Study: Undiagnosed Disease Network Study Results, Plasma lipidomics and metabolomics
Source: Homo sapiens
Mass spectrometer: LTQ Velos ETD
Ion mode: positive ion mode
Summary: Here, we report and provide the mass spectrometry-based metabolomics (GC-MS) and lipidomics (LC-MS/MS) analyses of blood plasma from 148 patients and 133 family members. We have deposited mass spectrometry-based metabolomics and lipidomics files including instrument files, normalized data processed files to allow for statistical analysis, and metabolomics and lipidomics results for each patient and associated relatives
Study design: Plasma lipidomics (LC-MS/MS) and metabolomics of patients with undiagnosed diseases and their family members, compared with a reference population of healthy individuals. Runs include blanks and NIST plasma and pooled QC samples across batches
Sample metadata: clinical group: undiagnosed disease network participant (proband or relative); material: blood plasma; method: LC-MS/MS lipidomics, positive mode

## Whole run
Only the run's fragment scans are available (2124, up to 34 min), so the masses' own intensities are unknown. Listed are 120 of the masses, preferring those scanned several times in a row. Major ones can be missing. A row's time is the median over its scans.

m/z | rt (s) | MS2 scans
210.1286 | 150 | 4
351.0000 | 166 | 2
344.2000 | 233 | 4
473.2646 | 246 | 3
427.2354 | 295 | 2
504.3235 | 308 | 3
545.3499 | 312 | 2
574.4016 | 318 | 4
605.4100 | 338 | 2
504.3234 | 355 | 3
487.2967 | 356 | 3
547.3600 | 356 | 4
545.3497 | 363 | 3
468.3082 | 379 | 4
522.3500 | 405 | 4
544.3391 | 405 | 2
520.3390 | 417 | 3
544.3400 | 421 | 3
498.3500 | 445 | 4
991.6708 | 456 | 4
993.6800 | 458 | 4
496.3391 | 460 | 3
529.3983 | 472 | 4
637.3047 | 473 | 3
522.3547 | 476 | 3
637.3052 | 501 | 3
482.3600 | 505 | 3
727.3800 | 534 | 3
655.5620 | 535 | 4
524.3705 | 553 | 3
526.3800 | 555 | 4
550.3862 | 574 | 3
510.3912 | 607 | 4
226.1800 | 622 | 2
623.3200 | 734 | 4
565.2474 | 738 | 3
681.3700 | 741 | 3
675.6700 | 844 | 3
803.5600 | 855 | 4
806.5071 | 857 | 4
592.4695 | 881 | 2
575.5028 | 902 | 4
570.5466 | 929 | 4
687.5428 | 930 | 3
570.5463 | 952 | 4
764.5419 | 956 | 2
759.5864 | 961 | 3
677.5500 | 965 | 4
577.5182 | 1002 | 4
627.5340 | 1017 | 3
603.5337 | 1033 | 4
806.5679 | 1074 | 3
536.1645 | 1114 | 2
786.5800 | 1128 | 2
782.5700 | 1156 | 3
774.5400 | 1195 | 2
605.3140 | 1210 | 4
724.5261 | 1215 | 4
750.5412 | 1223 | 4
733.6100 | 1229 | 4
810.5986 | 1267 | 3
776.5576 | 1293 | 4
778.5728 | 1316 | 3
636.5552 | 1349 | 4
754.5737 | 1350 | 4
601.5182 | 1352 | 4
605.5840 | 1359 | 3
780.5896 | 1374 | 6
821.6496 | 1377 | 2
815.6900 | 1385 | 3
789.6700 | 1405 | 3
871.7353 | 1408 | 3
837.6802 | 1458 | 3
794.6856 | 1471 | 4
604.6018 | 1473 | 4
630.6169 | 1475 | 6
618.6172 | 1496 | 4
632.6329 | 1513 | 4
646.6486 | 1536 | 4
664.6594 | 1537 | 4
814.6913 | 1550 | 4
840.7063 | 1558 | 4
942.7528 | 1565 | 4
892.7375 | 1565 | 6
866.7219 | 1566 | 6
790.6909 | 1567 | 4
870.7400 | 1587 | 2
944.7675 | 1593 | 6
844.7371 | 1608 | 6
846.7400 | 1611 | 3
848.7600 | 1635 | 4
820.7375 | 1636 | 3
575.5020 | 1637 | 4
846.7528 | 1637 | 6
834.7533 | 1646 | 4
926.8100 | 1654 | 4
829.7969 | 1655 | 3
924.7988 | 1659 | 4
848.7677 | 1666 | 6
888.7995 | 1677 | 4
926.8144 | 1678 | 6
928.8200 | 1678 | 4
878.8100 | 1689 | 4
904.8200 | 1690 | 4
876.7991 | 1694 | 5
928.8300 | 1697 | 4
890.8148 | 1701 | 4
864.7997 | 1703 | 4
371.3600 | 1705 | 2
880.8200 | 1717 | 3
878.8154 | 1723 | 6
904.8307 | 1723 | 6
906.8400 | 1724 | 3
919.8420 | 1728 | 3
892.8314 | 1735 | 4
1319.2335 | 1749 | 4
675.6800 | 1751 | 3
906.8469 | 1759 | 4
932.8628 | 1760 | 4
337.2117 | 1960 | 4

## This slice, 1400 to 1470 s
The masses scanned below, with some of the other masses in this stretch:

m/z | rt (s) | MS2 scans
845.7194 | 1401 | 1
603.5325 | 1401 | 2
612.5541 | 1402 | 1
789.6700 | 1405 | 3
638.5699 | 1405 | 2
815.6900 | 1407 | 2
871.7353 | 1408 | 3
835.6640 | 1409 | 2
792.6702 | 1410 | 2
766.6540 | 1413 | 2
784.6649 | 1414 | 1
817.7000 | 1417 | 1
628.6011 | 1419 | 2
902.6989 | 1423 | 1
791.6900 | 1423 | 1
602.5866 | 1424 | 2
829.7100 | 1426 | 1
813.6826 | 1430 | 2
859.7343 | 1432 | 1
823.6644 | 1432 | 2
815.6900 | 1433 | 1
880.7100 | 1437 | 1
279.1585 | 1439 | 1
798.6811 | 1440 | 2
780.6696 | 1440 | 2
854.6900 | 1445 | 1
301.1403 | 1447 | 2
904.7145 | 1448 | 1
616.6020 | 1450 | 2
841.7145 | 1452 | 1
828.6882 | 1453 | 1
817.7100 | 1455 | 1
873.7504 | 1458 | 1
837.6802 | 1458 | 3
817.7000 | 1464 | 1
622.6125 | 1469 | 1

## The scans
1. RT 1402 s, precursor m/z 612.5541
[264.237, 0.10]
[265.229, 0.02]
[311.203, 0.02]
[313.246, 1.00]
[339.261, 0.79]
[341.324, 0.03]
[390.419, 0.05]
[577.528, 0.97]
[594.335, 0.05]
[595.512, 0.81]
Best ion formula, uncertain: C37H74NO5+. Some main peaks are unassigned, so the spectrum may be mixed.

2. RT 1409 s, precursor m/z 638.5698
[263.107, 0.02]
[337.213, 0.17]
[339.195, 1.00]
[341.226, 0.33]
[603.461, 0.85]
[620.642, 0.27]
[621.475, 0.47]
Best ion formula, uncertain: C39H76NO5+. A better scan would help confirm this. Some main peaks are unassigned, so the spectrum may be mixed.

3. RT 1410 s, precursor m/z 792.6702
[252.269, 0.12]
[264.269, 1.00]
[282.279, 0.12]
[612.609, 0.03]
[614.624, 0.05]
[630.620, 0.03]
Probably HexCer 42:2;O2, C48H91NO8, as [M+H-H2O]+. Estimated probability 0.82.
Fragment ions:
- 252.269 C17H34N+
- 264.269 C18H34N+
- 282.279 C18H36NO+
- 614.624 C42H80NO+

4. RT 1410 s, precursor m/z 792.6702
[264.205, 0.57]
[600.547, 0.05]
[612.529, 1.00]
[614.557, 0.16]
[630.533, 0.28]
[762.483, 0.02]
The ion is C48H90NO7+. A better scan would help confirm this.

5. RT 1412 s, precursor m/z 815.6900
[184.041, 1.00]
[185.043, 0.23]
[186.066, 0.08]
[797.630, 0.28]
Best ion formula, uncertain: C47H94N2O6P+. The selected precursor is its M+2 isotope peak.

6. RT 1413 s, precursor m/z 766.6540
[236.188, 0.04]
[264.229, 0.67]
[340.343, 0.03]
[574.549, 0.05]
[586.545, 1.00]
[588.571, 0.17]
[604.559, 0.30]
The ion is C46H88NO7+. A better scan would help confirm this.

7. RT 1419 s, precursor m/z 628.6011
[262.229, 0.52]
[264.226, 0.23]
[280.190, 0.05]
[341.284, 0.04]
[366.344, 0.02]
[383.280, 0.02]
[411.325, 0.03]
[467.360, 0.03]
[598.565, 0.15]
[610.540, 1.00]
The ion is C42H78NO2+. A better scan would help confirm this. Some main peaks are unassigned, so the spectrum may be mixed.

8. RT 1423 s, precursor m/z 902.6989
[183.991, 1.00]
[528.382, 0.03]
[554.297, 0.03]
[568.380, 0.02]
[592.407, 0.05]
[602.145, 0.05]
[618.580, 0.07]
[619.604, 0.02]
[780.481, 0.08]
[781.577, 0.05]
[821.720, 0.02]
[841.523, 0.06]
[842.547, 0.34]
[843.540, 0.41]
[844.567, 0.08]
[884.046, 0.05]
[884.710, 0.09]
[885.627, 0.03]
Best ion formula, uncertain: C54H97NO7P+. A better scan would help confirm this. Estimated probability 0.79.
Fragment ions:
- 183.991 C7H5O4P+•
- 618.580 C40H76NO3+

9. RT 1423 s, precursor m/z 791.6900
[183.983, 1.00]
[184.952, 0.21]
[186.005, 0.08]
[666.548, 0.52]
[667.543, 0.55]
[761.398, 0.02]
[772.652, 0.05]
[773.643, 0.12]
Best ion formula, uncertain: C45H94N2O6P+. The selected precursor is its M+2 isotope peak.

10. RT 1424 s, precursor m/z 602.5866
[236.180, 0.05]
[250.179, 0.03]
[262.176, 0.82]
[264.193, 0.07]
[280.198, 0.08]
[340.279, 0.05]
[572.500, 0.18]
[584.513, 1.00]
The ion is C40H76NO2+. A better scan would help confirm this. Some main peaks are unassigned, so the spectrum may be mixed.

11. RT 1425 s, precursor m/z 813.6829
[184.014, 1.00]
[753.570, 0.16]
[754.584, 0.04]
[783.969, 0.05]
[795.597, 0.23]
Best ion formula, uncertain: C47H94N2O6P+. A better scan would help confirm this. Estimated probability 0.69.

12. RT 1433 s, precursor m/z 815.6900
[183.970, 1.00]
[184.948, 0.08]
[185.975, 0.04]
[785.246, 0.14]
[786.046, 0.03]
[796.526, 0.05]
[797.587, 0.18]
Best ion formula, uncertain: C47H94N2O6P+. The selected precursor is its M+2 isotope peak.

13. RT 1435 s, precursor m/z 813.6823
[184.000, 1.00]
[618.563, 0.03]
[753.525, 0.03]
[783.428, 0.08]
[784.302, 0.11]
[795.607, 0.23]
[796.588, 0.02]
Likely formula C47H93N2O6P ([M+H]+, ion C47H94N2O6P+). A better scan would help confirm this. Estimated probability 0.76.
Fragment ions:
- 184.000 C3H7NO6P+

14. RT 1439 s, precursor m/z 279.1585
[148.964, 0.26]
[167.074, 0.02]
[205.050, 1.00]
Best ion formula, uncertain: C16H23O4+. Some main peaks are unassigned, so the spectrum may be mixed.

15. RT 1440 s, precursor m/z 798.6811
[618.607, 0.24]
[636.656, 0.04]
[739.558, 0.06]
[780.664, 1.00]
The ion is C47H92NO8+. A better scan would help confirm this.

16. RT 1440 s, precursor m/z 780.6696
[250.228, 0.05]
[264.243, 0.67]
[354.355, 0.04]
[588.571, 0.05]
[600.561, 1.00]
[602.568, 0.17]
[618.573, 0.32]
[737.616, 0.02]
Likely formula C47H91NO8 ([M+H-H2O]+, ion C47H90NO7+). A better scan would help confirm this. Estimated probability 0.92.
Fragment ions:
- 588.571 C39H74NO2+
- 600.561 C44H72+•
- 618.573 C44H74O+•

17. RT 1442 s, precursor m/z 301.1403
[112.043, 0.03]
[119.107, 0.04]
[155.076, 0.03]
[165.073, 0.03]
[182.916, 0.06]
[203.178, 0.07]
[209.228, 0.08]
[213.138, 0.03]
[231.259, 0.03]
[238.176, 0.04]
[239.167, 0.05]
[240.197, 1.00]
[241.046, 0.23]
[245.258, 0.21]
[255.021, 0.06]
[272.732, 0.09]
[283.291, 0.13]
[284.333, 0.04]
The ion is C16H22NaO4+. Another ion of the same compound would help confirm this. Some main peaks are unassigned, so the spectrum may be mixed.

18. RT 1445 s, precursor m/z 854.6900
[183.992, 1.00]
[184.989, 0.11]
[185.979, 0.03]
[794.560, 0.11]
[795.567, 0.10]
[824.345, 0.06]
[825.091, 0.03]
Best ion formula, uncertain: C50H95NO7P+. The selected precursor is its M+2 isotope peak. Estimated probability 0.73.

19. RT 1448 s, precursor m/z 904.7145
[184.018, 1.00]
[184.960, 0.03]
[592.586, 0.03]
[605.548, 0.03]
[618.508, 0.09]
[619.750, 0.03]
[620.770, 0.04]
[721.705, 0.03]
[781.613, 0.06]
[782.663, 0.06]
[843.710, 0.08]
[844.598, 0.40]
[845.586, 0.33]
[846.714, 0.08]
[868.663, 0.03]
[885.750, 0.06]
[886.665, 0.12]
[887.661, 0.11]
Best ion formula, uncertain: C54H99NO7P+. A better scan would help confirm this. Some main peaks are unassigned, so the spectrum may be mixed.

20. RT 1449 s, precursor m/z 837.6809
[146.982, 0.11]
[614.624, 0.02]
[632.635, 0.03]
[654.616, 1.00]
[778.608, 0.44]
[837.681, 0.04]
Probably SM 42:1;O2, C47H95N2O6P, as [M+Na]+. Estimated probability 0.83.
Fragment ions:
- 146.982 C2H5NaO4P+
- 778.608 C44H86NNaO6P+ (loss of C3H9N)
- 837.681 C47H95N2NaO6P+ precursor

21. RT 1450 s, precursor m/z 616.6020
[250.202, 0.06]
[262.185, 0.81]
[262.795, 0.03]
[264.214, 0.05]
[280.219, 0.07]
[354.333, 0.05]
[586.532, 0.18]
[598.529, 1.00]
The ion is C41H78NO2+. A better scan would help confirm this. Some main peaks are unassigned, so the spectrum may be mixed.

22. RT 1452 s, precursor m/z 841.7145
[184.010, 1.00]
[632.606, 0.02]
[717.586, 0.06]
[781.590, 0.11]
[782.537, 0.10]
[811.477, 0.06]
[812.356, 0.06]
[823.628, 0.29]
Best ion formula, uncertain: C49H98N2O6P+. A better scan would help confirm this. Some main peaks are unassigned, so the spectrum may be mixed.

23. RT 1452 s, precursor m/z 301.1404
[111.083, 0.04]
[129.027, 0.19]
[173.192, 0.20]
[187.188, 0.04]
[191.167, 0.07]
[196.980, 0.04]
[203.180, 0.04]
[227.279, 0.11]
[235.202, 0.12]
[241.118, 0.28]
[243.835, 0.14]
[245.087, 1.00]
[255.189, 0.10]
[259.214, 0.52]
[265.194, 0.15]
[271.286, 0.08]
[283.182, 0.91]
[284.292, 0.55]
The ion is C16H22NaO4+. Another ion of the same compound would help confirm this. Some main peaks are unassigned, so the spectrum may be mixed.

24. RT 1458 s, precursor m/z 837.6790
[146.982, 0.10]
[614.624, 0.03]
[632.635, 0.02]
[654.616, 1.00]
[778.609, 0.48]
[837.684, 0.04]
Probably SM 42:1;O2, C47H95N2O6P, as [M+Na]+. Estimated probability 0.83.
Fragment ions:
- 146.982 C2H5NaO4P+
- 778.609 C44H86NNaO6P+ (loss of C3H9N)
- 837.684 C47H95N2NaO6P+ precursor

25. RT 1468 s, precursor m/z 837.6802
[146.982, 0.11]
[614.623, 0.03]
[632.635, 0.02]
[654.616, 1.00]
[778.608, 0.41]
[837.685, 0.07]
Probably SM 42:1;O2, C47H95N2O6P, as [M+Na]+. Estimated probability 0.83.
Fragment ions:
- 146.982 C2H5NaO4P+
- 778.608 C44H86NNaO6P+ (loss of C3H9N)
- 837.685 C47H95N2NaO6P+ precursor

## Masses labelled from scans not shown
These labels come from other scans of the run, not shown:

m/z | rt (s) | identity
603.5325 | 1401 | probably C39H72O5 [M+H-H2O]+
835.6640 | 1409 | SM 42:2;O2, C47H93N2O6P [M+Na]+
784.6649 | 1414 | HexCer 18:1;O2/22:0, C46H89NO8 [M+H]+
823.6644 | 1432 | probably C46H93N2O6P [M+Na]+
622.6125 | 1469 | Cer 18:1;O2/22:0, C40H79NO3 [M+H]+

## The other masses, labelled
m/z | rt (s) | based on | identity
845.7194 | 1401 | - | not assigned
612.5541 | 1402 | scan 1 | tentatively C37H74NO5+ (the spectrum may be mixed)
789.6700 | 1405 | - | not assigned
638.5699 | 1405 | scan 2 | tentatively C39H76NO5+ (the spectrum may be mixed)
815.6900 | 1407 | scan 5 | perhaps an isotope peak of C47H94N2O6P+
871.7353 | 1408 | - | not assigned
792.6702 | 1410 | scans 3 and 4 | likely HexCer 42:2;O2, C48H91NO8 [M+H-H2O]+
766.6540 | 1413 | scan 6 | probably C46H88NO7+
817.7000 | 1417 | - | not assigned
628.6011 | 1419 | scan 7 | probably C42H78NO2+ (the spectrum may be mixed)
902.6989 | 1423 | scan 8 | tentatively C54H97NO7P+
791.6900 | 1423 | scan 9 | perhaps an isotope peak of C45H94N2O6P+
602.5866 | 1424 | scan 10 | probably C40H76NO2+ (the spectrum may be mixed)
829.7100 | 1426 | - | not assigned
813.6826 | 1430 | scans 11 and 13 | probably C47H93N2O6P [M+H]+
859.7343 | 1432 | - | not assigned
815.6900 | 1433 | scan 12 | perhaps an isotope peak of C47H94N2O6P+
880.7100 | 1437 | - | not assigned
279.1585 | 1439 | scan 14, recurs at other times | tentatively C16H23O4+ (the spectrum may be mixed) (perhaps background, or a peak's tail)
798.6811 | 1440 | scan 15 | probably C47H92NO8+
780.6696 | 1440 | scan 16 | probably C47H91NO8 [M+H-H2O]+
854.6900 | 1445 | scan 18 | perhaps an isotope peak of C50H95NO7P+
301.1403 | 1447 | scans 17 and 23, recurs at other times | probably C16H22NaO4+ (the spectrum may be mixed) (perhaps background, or a peak's tail)
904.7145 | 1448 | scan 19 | tentatively C54H99NO7P+ (the spectrum may be mixed)
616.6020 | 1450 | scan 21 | probably C41H78NO2+ (the spectrum may be mixed)
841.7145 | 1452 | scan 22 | tentatively C49H98N2O6P+ (the spectrum may be mixed)
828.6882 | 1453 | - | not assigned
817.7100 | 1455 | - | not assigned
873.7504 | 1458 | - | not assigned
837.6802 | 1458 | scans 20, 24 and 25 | likely SM 42:1;O2, C47H95N2O6P [M+Na]+
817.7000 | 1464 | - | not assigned